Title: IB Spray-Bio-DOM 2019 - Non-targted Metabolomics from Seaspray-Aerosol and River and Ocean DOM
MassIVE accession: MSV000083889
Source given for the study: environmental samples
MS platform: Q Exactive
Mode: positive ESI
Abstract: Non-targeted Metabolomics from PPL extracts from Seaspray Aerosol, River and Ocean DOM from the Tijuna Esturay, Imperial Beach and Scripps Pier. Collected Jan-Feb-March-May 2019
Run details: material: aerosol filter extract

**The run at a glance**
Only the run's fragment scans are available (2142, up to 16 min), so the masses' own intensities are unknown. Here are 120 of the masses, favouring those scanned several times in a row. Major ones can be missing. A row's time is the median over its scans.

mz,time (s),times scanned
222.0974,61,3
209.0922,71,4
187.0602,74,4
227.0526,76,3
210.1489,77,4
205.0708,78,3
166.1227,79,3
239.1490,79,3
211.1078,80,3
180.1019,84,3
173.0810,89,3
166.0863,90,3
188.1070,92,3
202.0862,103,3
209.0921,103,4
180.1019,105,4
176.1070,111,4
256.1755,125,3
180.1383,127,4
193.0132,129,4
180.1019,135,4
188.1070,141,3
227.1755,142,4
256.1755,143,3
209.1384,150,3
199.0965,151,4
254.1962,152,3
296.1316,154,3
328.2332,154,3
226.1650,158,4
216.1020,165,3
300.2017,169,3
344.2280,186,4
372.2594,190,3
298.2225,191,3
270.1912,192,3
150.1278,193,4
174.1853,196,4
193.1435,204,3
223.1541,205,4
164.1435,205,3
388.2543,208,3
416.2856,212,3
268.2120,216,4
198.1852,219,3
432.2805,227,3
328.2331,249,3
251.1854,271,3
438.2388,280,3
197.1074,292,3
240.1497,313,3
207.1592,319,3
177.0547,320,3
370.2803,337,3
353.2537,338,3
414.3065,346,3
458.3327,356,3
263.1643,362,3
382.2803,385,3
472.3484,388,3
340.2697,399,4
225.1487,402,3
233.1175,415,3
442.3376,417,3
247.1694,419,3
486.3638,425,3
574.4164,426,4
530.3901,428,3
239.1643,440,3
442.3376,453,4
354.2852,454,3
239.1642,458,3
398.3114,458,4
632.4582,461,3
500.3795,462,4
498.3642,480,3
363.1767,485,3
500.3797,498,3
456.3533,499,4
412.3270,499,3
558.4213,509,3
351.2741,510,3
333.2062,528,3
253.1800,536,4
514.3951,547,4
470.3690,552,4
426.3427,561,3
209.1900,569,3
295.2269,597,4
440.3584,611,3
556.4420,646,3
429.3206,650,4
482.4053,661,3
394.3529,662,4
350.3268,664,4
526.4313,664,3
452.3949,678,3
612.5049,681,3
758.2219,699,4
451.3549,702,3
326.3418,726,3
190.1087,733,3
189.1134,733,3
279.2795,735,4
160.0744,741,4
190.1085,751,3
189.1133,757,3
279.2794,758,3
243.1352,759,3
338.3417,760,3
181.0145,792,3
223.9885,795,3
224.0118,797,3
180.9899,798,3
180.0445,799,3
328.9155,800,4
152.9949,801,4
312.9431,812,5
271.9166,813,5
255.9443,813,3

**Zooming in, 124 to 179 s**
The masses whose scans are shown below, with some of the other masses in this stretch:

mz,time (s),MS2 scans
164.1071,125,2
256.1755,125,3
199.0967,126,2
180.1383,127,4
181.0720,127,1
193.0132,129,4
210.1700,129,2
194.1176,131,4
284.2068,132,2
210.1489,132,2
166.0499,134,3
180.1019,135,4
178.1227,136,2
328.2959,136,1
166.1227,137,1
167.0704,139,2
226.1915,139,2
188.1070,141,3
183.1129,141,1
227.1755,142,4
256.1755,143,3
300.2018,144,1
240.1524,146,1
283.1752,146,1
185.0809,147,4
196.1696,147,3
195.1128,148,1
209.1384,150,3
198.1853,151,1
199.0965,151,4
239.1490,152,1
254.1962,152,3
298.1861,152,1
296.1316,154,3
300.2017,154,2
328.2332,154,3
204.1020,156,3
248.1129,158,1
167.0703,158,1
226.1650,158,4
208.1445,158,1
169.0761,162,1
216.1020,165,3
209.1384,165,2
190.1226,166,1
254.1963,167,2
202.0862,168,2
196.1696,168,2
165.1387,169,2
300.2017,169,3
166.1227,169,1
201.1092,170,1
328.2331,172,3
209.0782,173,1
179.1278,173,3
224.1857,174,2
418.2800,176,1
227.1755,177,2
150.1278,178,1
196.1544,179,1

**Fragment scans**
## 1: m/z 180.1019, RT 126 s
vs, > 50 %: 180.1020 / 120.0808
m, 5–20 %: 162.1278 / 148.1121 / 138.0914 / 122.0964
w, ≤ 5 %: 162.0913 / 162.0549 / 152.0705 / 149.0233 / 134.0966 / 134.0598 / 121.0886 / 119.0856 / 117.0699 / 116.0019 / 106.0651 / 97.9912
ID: The ion is C10H14NO2+. Estimated probability 1.00.
Annotated peaks: m/z 180.1020 C10H14NO2+ (precursor); m/z 138.0914 C8H12NO+ loss of C2H2O; m/z 122.0964 C8H12N+ loss of C2H2O2; m/z 120.0808 C8H10N+ loss of C2H4O2

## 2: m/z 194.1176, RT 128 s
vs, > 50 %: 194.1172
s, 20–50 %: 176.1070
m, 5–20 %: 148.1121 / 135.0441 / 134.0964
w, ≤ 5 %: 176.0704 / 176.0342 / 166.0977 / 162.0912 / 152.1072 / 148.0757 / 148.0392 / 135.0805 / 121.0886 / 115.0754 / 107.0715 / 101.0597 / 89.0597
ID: The ion is C11H16NO2+. Estimated probability 0.99.
Annotated peaks: m/z 194.1172 C11H16NO2+ (precursor); m/z 176.1070 C11H14NO+ loss of H2O; m/z 162.0912 C10H12NO+ loss of CH4O; m/z 152.1072 C9H14NO+ loss of C2H2O; m/z 148.1121 C10H14N+ loss of CH2O2; m/z 148.0757 C9H10NO+ loss of C2H6O; m/z 135.0805 C9H11O+ loss of C2H5NO; m/z 135.0441 C8H7O2+ loss of C3H9N; m/z 134.0964 C9H12N+ loss of C2H4O2; m/z 115.0754 C6H11O2+ loss of C5H5N; m/z 101.0597 C5H9O2+ loss of C6H7N

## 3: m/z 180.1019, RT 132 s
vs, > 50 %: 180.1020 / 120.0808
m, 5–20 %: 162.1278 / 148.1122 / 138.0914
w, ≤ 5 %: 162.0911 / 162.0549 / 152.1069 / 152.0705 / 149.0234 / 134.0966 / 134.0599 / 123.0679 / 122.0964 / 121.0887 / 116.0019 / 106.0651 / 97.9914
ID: The ion is C10H14NO2+. Estimated probability 1.00.
Annotated peaks: m/z 180.1020 C10H14NO2+ (precursor); m/z 138.0914 C8H12NO+ loss of C2H2O; m/z 122.0964 C8H12N+ loss of C2H2O2; m/z 120.0808 C8H10N+ loss of C2H4O2

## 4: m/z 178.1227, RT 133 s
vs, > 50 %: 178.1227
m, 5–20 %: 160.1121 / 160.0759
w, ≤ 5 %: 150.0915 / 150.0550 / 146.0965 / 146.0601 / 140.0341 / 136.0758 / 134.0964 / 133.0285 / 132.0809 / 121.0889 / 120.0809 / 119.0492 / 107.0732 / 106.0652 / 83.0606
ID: The ion is C11H16NO+. Estimated probability 1.00.
Annotated peaks: m/z 178.1227 C11H16NO+ (precursor); m/z 160.1121 C11H14N+ loss of H2O; m/z 150.0915 C9H12NO+ loss of C2H4; m/z 146.0965 C10H12N+ loss of CH4O; m/z 136.0758 C8H10NO+ loss of C3H6; m/z 134.0964 C9H12N+ loss of C2H4O; m/z 132.0809 C9H10N+ loss of C2H6O; m/z 121.0889 C8H11N+•; m/z 120.0809 C8H10N+ loss of C3H6O; m/z 119.0492 C8H7O+ loss of C3H9N; m/z 106.0652 C7H8N+ loss of C4H8O

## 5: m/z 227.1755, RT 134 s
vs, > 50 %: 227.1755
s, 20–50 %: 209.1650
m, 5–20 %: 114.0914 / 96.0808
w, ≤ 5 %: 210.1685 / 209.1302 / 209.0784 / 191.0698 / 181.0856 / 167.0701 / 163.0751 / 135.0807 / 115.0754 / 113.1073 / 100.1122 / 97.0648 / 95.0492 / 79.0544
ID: The ion is C12H23N2O2+. Estimated probability 1.00.
Annotated peaks: m/z 227.1755 C12H23N2O2+ (precursor); m/z 209.1650 C12H21N2O+ loss of H2O; m/z 135.0807 C9H11O+; m/z 115.0754 C6H11O2+; m/z 114.0914 C6H12NO+; m/z 113.1073 C6H13N2+; m/z 100.1122 C6H14N+; m/z 97.0648 C6H9O+; m/z 96.0808 C6H10N+; m/z 95.0492 C6H7O+; m/z 79.0544 C6H7+

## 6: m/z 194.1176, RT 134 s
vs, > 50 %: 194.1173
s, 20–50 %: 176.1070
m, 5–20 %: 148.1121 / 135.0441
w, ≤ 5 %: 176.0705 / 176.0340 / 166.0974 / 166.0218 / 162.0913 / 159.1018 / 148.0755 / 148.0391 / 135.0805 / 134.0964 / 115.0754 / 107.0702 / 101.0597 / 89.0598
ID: The ion is C11H16NO2+. Estimated probability 0.99.
Annotated peaks: m/z 194.1173 C11H16NO2+ (precursor); m/z 176.1070 C11H14NO+ loss of H2O; m/z 162.0913 C10H12NO+ loss of CH4O; m/z 148.1121 C10H14N+ loss of CH2O2; m/z 148.0755 C9H10NO+ loss of C2H6O; m/z 135.0805 C9H11O+ loss of C2H5NO; m/z 135.0441 C8H7O2+ loss of C3H9N; m/z 134.0964 C9H12N+ loss of C2H4O2; m/z 115.0754 C6H11O2+ loss of C5H5N; m/z 101.0597 C5H9O2+ loss of C6H7N

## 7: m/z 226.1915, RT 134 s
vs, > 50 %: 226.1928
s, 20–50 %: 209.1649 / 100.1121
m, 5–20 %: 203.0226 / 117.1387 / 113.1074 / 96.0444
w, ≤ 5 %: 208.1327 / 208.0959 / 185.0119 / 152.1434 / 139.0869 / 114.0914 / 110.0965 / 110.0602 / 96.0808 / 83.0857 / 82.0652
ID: Tentative composition C12H24N3O+. Estimated probability 0.65.
Annotated peaks: m/z 226.1928 C12H24N3O+ (precursor); m/z 209.1649 C12H21N2O+ loss of NH3; m/z 152.1434 C10H18N+ loss of C2H6N2O; m/z 139.0869 C7H11N2O+ loss of C5H13N; m/z 117.1387 C6H17N2+; m/z 114.0914 C6H12NO+; m/z 113.1074 C6H13N2+; m/z 110.0965 C7H12N+; m/z 110.0602 C6H8NO+; m/z 100.1121 C6H14N+; m/z 96.0808 C6H10N+; m/z 96.0444 C5H6NO+; m/z 83.0857 C6H11+; m/z 82.0652 C5H8N+

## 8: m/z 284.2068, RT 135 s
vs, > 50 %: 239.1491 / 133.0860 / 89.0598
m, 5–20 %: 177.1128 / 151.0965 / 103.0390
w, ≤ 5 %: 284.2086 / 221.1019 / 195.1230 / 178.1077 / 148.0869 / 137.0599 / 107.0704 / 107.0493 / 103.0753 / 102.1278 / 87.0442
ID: Tentatively 3,6,9,12,15-Pentaoxaheptadecan-1-ol, CCOCCOCCOCCOCCOCCO (C12H26O6, [M+NH4]+). Estimated probability 0.54. Class: Organooxygen compounds.
Candidates for C12H26O6 [M+NH4]+, with the chance of each: 3,6,9,12,15-Pentaoxaheptadecan-1-ol, CCOCCOCCOCCOCCOCCO (54%); not listed (46%)
Annotated peaks: m/z 284.2086 C12H30NO6+ (precursor); m/z 239.1491 C10H23O6+ loss of C2H7N; m/z 195.1230 C8H19O5+ loss of C4H11NO; m/z 151.0965 C6H15O4+; m/z 133.0860 C6H13O3+; m/z 103.0390 C4H7O3+; m/z 89.0598 C4H9O2+

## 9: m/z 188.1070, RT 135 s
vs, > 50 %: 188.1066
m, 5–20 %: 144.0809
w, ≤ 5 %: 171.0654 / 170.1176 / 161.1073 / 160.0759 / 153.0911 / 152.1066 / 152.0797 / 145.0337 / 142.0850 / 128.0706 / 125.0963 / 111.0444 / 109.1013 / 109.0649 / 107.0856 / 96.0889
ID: Tentative composition C12H14NO+. Estimated probability 0.67.
Annotated peaks: m/z 188.1066 C12H14NO+ (precursor); m/z 160.0759 C10H10NO+ loss of C2H4; m/z 144.0809 C10H10N+ loss of C2H4O; m/z 109.0649 C7H9O+ loss of C5H5N; m/z 107.0856 C8H11+ loss of C4H3NO

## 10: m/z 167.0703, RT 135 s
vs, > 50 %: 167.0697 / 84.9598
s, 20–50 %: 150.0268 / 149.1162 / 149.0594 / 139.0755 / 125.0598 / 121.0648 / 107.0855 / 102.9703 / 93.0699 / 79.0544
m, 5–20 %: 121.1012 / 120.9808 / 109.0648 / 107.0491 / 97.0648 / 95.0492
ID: The ion is C9H11O3+. Estimated probability 1.00.
Annotated peaks: m/z 167.0697 C9H11O3+ (precursor); m/z 149.0594 C9H9O2+ loss of H2O; m/z 139.0755 C8H11O2+ loss of CO; m/z 125.0598 C7H9O2+ loss of C2H2O; m/z 121.0648 C8H9O+ loss of CH2O2; m/z 109.0648 C7H9O+ loss of C2H2O2; m/z 107.0491 C7H7O+ loss of C2H4O2; m/z 97.0648 C6H9O+ loss of C3H2O2; m/z 95.0492 C6H7O+ loss of C3H4O2; m/z 93.0699 C7H9+ loss of C2H2O3; m/z 79.0544 C6H7+ loss of C3H4O3

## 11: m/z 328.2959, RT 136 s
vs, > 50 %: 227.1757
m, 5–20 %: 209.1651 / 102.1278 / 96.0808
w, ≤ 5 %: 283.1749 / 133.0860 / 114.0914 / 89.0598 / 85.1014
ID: Formula candidates: C18H38N3O2+ 0.71. If right, neutral C18H37N3O2, [M+H]+. If C18H38N3O2+: peaks explained: 227.1757 C12H23N2O2+, 102.1278 C6H16N+, 96.0808 C6H10N+.

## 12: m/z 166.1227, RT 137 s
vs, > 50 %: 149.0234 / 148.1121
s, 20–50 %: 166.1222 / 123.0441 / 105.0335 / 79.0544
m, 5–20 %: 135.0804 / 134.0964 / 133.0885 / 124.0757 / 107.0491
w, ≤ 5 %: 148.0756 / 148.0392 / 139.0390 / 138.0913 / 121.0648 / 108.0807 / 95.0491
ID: The ion is C10H16NO+. This scan alone may not settle the call.

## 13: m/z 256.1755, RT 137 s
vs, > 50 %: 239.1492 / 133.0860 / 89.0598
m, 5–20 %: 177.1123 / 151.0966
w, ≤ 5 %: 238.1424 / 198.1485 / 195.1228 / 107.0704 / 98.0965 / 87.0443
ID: C10H22O6, seen as [M+NH4]+; assigned to pentaethylene glycol, OCCOCCOCCOCCOCCO. Estimated probability 0.91. Class: Organooxygen compounds.
Candidates for C10H22O6 [M+NH4]+, with the chance of each: pentaethylene glycol, OCCOCCOCCOCCOCCO (91%); not listed (9%)
Annotated peaks: m/z 239.1492 C10H23O6+ loss of NH3; m/z 195.1228 C8H19O5+ (*OCCOCCOCCOCCO); m/z 177.1123 C8H17O4+ (*CCOCCOCCOCCO); m/z 151.0966 C6H15O4+ (*OCCOCCOCCO); m/z 133.0860 C6H13O3+ (*CCOCCOCCO); m/z 89.0598 C4H9O2+ (*CCOCCO)

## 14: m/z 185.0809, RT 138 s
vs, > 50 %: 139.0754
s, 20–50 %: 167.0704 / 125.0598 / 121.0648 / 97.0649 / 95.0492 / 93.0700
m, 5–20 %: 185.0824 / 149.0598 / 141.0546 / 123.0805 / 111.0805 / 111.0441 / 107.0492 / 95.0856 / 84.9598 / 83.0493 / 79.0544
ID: Level 3: related to the [M+H]+ ion of Hydroxyphenyllactic acid, O=C(O)C(O)Cc1ccc(O)cc1, with +H2 (+2.0157 Da). Likely C9H12O4, observed as [M+H]+. The scaffold is a hypothesis.
Annotated peaks: m/z 185.0824 C9H13O4+ (precursor); m/z 167.0704 C9H11O3+ loss of H2O; m/z 149.0598 C9H9O2+ loss of 2 H2O; m/z 139.0754 C8H11O2+ loss of CH2O2; m/z 125.0598 C7H9O2+ loss of C2H4O2; m/z 123.0805 C8H11O+ loss of CH2O3; m/z 121.0648 C8H9O+ loss of CH2O2 + H2O; m/z 111.0805 C7H11O+ loss of C2H2O3; m/z 107.0492 C7H7O+ loss of C2H6O3; m/z 97.0649 C6H9O+ loss of C3H4O3; m/z 95.0856 C7H11+ loss of C2H2O4; m/z 95.0492 C6H7O+ loss of C3H6O3; m/z 93.0700 C7H9+ loss of C2H4O4; m/z 79.0544 C6H7+

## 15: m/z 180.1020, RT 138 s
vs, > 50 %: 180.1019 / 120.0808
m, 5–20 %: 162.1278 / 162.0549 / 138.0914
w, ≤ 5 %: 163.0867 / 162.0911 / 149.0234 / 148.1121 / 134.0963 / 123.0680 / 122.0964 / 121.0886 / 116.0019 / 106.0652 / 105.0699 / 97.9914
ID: The ion is C10H14NO2+. Estimated probability 1.00.
Annotated peaks: m/z 180.1019 C10H14NO2+ (precursor); m/z 138.0914 C8H12NO+ loss of C2H2O; m/z 120.0808 C8H10N+ loss of C2H4O2

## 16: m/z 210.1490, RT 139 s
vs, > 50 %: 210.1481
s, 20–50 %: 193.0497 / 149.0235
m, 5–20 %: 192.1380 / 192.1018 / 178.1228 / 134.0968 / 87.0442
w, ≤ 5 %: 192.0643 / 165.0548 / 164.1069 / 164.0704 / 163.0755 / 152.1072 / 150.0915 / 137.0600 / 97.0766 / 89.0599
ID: Tentative composition C12H20NO2+.

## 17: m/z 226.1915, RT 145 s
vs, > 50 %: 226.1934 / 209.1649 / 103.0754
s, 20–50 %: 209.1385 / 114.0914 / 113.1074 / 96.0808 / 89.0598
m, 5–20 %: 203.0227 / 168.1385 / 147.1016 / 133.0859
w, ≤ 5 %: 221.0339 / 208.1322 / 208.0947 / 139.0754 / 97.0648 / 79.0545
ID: Neutral losses: NH3 to 209.1649. Low-mass fragments fit 168.1385 C10H18NO+, 114.0914 C6H12NO+, 113.1074 C6H13N2+, 96.0808 C6H10N+.

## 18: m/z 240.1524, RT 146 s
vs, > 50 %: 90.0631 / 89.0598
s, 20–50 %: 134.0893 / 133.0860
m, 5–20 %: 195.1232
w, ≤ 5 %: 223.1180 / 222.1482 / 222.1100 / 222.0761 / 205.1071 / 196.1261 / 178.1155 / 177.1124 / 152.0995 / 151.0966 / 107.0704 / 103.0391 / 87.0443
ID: Likely pentaethylene glycol, OCCOCCOCCOCCOCCO (C10H22O6, [M+H]+). Estimated probability 0.83. Class: Organooxygen compounds. The selected precursor is its M+1 isotope peak.

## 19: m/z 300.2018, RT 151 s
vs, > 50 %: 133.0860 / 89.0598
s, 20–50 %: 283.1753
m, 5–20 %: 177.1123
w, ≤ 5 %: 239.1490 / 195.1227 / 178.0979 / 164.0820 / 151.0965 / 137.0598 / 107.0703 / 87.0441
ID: Likely Hexaethylene glycol, OCCOCCOCCOCCOCCOCCO (C12H26O7, [M+NH4]+). Estimated probability 0.77. Class: Organooxygen compounds.
Candidates for C12H26O7 [M+NH4]+, with the chance of each: Hexaethylene glycol, OCCOCCOCCOCCOCCOCCO (77%); not listed (23%)
Annotated peaks: m/z 283.1753 C12H27O7+ loss of NH3; m/z 239.1490 C10H23O6+ (*OCCOCCOCCOCCOCCO); m/z 195.1227 C8H19O5+ (*OCCOCCOCCOCCO); m/z 133.0860 C6H13O3+ (*CCOCCOCCO); m/z 89.0598 C4H9O2+ (*CCOCCO)

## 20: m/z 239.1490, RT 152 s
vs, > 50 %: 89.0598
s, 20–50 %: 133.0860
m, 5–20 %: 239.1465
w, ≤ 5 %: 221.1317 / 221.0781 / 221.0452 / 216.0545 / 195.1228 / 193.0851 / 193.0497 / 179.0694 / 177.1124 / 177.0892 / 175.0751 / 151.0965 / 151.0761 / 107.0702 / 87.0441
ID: Tentatively pentaethylene glycol, OCCOCCOCCOCCOCCO (C10H22O6, [M+H]+). Estimated probability 0.69. Class: Organooxygen compounds.
Candidates for C10H22O6 [M+H]+, with the chance of each: pentaethylene glycol, OCCOCCOCCOCCOCCO (69%); not listed (31%)
Annotated peaks: m/z 239.1465 C10H23O6+ (precursor); m/z 177.1124 C8H17O4+ loss of C2H6O2; m/z 133.0860 C6H13O3+; m/z 89.0598 C4H9O2+

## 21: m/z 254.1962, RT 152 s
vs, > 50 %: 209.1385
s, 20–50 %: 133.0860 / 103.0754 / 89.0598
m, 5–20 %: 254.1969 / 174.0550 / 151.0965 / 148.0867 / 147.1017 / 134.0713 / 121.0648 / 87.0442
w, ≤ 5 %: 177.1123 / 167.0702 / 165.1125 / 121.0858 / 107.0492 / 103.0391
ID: Ion C11H28NO5+, likely [M+NH4]+ of C11H24O5; structure open. Estimated probability 0.76. Class: Organooxygen compounds.
Candidates for C11H24O5 [M+NH4]+, with the chance of each: 1-[2-[2-(2-ethoxyethoxy)ethoxy]ethoxy]-2-methoxyethane, CCOCCOCCOCCOCCOC (21%); not listed (79%)
Annotated peaks: m/z 254.1969 C11H28NO5+ (precursor); m/z 209.1385 C9H21O5+ loss of C2H7N; m/z 151.0965 C6H15O4+; m/z 133.0860 C6H13O3+; m/z 121.0648 C8H9O+; m/z 107.0492 C7H7O+; m/z 103.0754 C5H11O2+; m/z 89.0598 C4H9O2+; m/z 87.0442 C4H7O2+

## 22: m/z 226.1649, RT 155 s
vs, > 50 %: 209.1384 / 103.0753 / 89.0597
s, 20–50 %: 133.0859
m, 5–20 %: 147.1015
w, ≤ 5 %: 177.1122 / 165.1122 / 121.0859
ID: Likely COCCOCCOCCOCCO (C9H20O5, [M+NH4]+). Estimated probability 0.81. Class: Organooxygen compounds.
Candidates for C9H20O5 [M+NH4]+, with the chance of each: COCCOCCOCCOCCO (81%); not listed (19%)
Annotated peaks: m/z 209.1384 C9H21O5+ loss of NH3; m/z 177.1122 C8H17O4+; m/z 165.1122 C7H17O4+ loss of C2H7NO; m/z 147.1015 C7H15O3+ (*CCOCCOCCOC); m/z 133.0859 C6H13O3+; m/z 121.0859 C5H13O3+; m/z 103.0753 C5H11O2+ (*CCOCCOC); m/z 89.0597 C4H9O2+

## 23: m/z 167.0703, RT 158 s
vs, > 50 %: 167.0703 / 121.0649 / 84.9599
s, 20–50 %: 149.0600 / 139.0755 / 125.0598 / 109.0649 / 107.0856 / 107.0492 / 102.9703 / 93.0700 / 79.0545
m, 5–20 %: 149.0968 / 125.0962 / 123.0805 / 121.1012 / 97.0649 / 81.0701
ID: The ion is C9H11O3+. Estimated probability 1.00.
Annotated peaks: m/z 167.0703 C9H11O3+ (precursor); m/z 149.0600 C9H9O2+ loss of H2O; m/z 139.0755 C8H11O2+ loss of CO; m/z 125.0598 C7H9O2+ loss of C2H2O; m/z 123.0805 C8H11O+ loss of CO2; m/z 121.0649 C8H9O+ loss of CH2O2; m/z 109.0649 C7H9O+ loss of C2H2O2; m/z 107.0492 C7H7O+ loss of C2H4O2; m/z 97.0649 C6H9O+ loss of C3H2O2; m/z 93.0700 C7H9+ loss of C2H2O3; m/z 81.0701 C6H9+ loss of C3H2O3; m/z 79.0545 C6H7+ loss of C3H4O3

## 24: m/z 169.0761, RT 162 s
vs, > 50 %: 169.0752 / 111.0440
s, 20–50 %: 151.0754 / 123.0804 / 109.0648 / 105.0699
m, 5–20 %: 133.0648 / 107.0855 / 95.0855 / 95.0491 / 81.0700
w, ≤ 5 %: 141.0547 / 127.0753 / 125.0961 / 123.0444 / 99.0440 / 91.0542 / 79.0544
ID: Low-mass fragments fit 107.0855 C8H11+, 105.0699 C8H9+, 95.0855 C7H11+, 81.0700 C6H9+, 79.0544 C6H7+.

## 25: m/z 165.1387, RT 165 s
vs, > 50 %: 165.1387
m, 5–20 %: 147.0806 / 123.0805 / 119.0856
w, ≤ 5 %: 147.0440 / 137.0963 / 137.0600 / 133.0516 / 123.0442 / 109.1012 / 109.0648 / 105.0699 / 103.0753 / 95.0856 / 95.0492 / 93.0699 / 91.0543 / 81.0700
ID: Low-mass fragments fit 119.0856 C9H11+, 109.1012 C8H13+, 105.0699 C8H9+, 95.0856 C7H11+, 93.0699 C7H9+, 91.0543 C7H7+, 81.0700 C6H9+. Often a marker: 91.0543 (benzyl or tropylium); isomers are possible.

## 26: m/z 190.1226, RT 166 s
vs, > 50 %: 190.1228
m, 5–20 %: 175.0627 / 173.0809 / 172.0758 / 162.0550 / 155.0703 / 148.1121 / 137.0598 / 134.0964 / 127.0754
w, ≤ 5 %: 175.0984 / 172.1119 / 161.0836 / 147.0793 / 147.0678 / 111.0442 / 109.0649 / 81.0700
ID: The ion is C12H16NO+.

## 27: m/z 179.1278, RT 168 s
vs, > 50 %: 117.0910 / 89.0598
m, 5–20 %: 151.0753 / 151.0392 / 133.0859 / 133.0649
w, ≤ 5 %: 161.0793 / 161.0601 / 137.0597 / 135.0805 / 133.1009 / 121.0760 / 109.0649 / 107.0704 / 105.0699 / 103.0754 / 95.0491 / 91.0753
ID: [M+H]+ of C8H18O4; a weak lead is 2-[2-(2-Ethoxyethoxy)ethoxy]ethanol, CCOCCOCCOCCO or something close to it. Estimated probability 0.56. Class: Organooxygen compounds.
Candidates for C8H18O4 [M+H]+, with the chance of each: 2-[2-(2-Ethoxyethoxy)ethoxy]ethanol, CCOCCOCCOCCO (27%); not listed (73%)
Annotated peaks: m/z 133.0859 C6H13O3+ loss of C2H6O; m/z 117.0910 C6H13O2+ loss of C2H6O2; m/z 103.0754 C5H11O2+ loss of C3H8O2; m/z 95.0491 C6H7O+; m/z 89.0598 C4H9O2+ loss of C4H10O2

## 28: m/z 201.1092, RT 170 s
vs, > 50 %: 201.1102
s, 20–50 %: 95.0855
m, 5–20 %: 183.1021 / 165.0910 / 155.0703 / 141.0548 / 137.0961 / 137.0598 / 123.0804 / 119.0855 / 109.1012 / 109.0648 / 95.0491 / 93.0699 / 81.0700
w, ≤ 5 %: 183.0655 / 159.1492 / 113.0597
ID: Elutes with scan 27, and together they fit one molecule, C8H18O4, as [M+H]+ there and [M+Na]+ here. Without that clue: Low-mass fragments fit 155.0703 C8H11O3+, 141.0548 C7H9O3+.

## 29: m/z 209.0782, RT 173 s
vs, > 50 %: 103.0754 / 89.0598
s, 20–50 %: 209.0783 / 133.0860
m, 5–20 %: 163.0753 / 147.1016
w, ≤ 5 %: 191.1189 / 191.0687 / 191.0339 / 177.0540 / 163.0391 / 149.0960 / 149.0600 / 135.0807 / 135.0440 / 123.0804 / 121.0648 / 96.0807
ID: Tentative composition C9H14NaO4+. Estimated probability 0.53.
Annotated peaks: m/z 209.0783 C9H14NaO4+ (precursor); m/z 191.0687 C9H12NaO3+ loss of H2O; m/z 149.0600 C9H9O2+; m/z 133.0860 C6H13O3+ loss of C3HNaO; m/z 121.0648 C8H9O+; m/z 103.0754 C5H11O2+; m/z 89.0598 C4H9O2+

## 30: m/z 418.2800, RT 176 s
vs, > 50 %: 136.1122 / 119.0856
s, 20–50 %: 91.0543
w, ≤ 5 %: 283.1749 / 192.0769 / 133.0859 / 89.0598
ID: Formula candidates: C21H40NO7+ 0.88. If C21H40NO7+: assigned product ions: 119.0856 C9H11+, 91.0543 C7H7+.

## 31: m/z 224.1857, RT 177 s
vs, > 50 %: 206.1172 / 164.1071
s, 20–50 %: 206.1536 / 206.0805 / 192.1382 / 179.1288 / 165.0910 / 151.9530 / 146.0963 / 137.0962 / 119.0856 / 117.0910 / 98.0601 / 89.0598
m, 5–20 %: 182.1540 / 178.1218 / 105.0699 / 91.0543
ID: The ion is C10H26NO4+. This scan alone may not settle the call.

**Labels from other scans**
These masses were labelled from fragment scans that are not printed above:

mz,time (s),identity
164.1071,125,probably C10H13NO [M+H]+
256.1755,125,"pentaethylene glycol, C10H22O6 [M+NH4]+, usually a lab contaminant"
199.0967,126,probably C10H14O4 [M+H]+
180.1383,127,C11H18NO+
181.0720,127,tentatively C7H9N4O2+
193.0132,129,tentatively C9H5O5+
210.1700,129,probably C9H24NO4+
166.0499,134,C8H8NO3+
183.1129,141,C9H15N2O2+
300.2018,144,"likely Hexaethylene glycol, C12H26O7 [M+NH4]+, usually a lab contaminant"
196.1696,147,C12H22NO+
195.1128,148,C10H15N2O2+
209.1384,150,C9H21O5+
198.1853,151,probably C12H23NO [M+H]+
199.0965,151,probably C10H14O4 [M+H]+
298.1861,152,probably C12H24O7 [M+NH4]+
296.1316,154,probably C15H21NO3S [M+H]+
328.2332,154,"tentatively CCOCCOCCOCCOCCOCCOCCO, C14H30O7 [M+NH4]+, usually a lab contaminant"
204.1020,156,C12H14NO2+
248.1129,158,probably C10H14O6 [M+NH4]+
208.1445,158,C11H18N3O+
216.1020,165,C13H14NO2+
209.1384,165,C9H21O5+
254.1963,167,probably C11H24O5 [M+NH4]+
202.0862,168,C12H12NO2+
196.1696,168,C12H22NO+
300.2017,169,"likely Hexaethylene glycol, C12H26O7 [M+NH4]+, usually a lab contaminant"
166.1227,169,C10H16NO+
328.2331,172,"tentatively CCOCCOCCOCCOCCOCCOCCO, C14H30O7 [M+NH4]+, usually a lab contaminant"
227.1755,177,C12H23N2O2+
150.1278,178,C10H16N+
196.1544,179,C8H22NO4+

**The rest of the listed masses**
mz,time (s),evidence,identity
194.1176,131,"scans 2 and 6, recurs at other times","C11H16NO2+ (perhaps background, or a peak's tail)"
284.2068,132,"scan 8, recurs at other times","tentatively 3,6,9,12,15-Pentaoxaheptadecan-1-ol, C12H26O6 [M+NH4]+, usually a lab contaminant (perhaps background, or a peak's tail)"
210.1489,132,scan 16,tentatively C12H20NO2+
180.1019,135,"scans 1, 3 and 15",C10H14NO2+
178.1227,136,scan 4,C11H16NO+
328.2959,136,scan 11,unassigned
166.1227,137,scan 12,probably C10H16NO+
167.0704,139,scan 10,C9H11O3+
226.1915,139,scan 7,tentatively C12H24N3O+
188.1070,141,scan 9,tentatively C12H14NO+
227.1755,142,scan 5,C12H23N2O2+
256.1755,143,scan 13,"pentaethylene glycol, C10H22O6 [M+NH4]+, usually a lab contaminant"
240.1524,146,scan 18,perhaps an isotope peak of C10H23O6+
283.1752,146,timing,"probably [M+H]+ of the molecule that gives 300.2018 (likely Hexaethylene glycol), usually a lab contaminant"
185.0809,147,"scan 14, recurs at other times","probably C9H12O4 [M+H]+ (perhaps background, or a peak's tail)"
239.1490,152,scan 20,"tentatively pentaethylene glycol, C10H22O6 [M+H]+, usually a lab contaminant"
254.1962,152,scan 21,probably C11H24O5 [M+NH4]+
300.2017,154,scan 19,"likely Hexaethylene glycol, C12H26O7 [M+NH4]+, usually a lab contaminant"
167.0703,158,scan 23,C9H11O3+
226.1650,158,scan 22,"likely COCCOCCOCCOCCO, C9H20O5 [M+NH4]+, usually a lab contaminant"
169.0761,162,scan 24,unassigned
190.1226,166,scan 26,probably C12H16NO+
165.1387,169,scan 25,unassigned
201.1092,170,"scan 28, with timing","probably [M+Na]+ of the molecule that gives 179.1278 (tentatively 2-[2-(2-Ethoxyethoxy)ethoxy]ethanol or an isomer), usually a lab contaminant"
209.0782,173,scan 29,tentatively C9H14NaO4+
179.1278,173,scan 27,"tentatively 2-[2-(2-Ethoxyethoxy)ethoxy]ethanol or an isomer, C8H18O4 [M+H]+, usually a lab contaminant"
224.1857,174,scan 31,probably C10H26NO4+
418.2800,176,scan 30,unassigned

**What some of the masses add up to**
- At 144 s, 2 masses probably come from one molecule, likely Hexaethylene glycol (C12H26O7), usually a lab contaminant: 300.2018 [M+NH4]+ and 283.1752 [M+H]+.
- At 173 s, 2 masses probably come from one molecule, tentatively 2-[2-(2-Ethoxyethoxy)ethoxy]ethanol or an isomer (C8H18O4), usually a lab contaminant: 179.1278 [M+H]+ and 201.1092 [M+Na]+.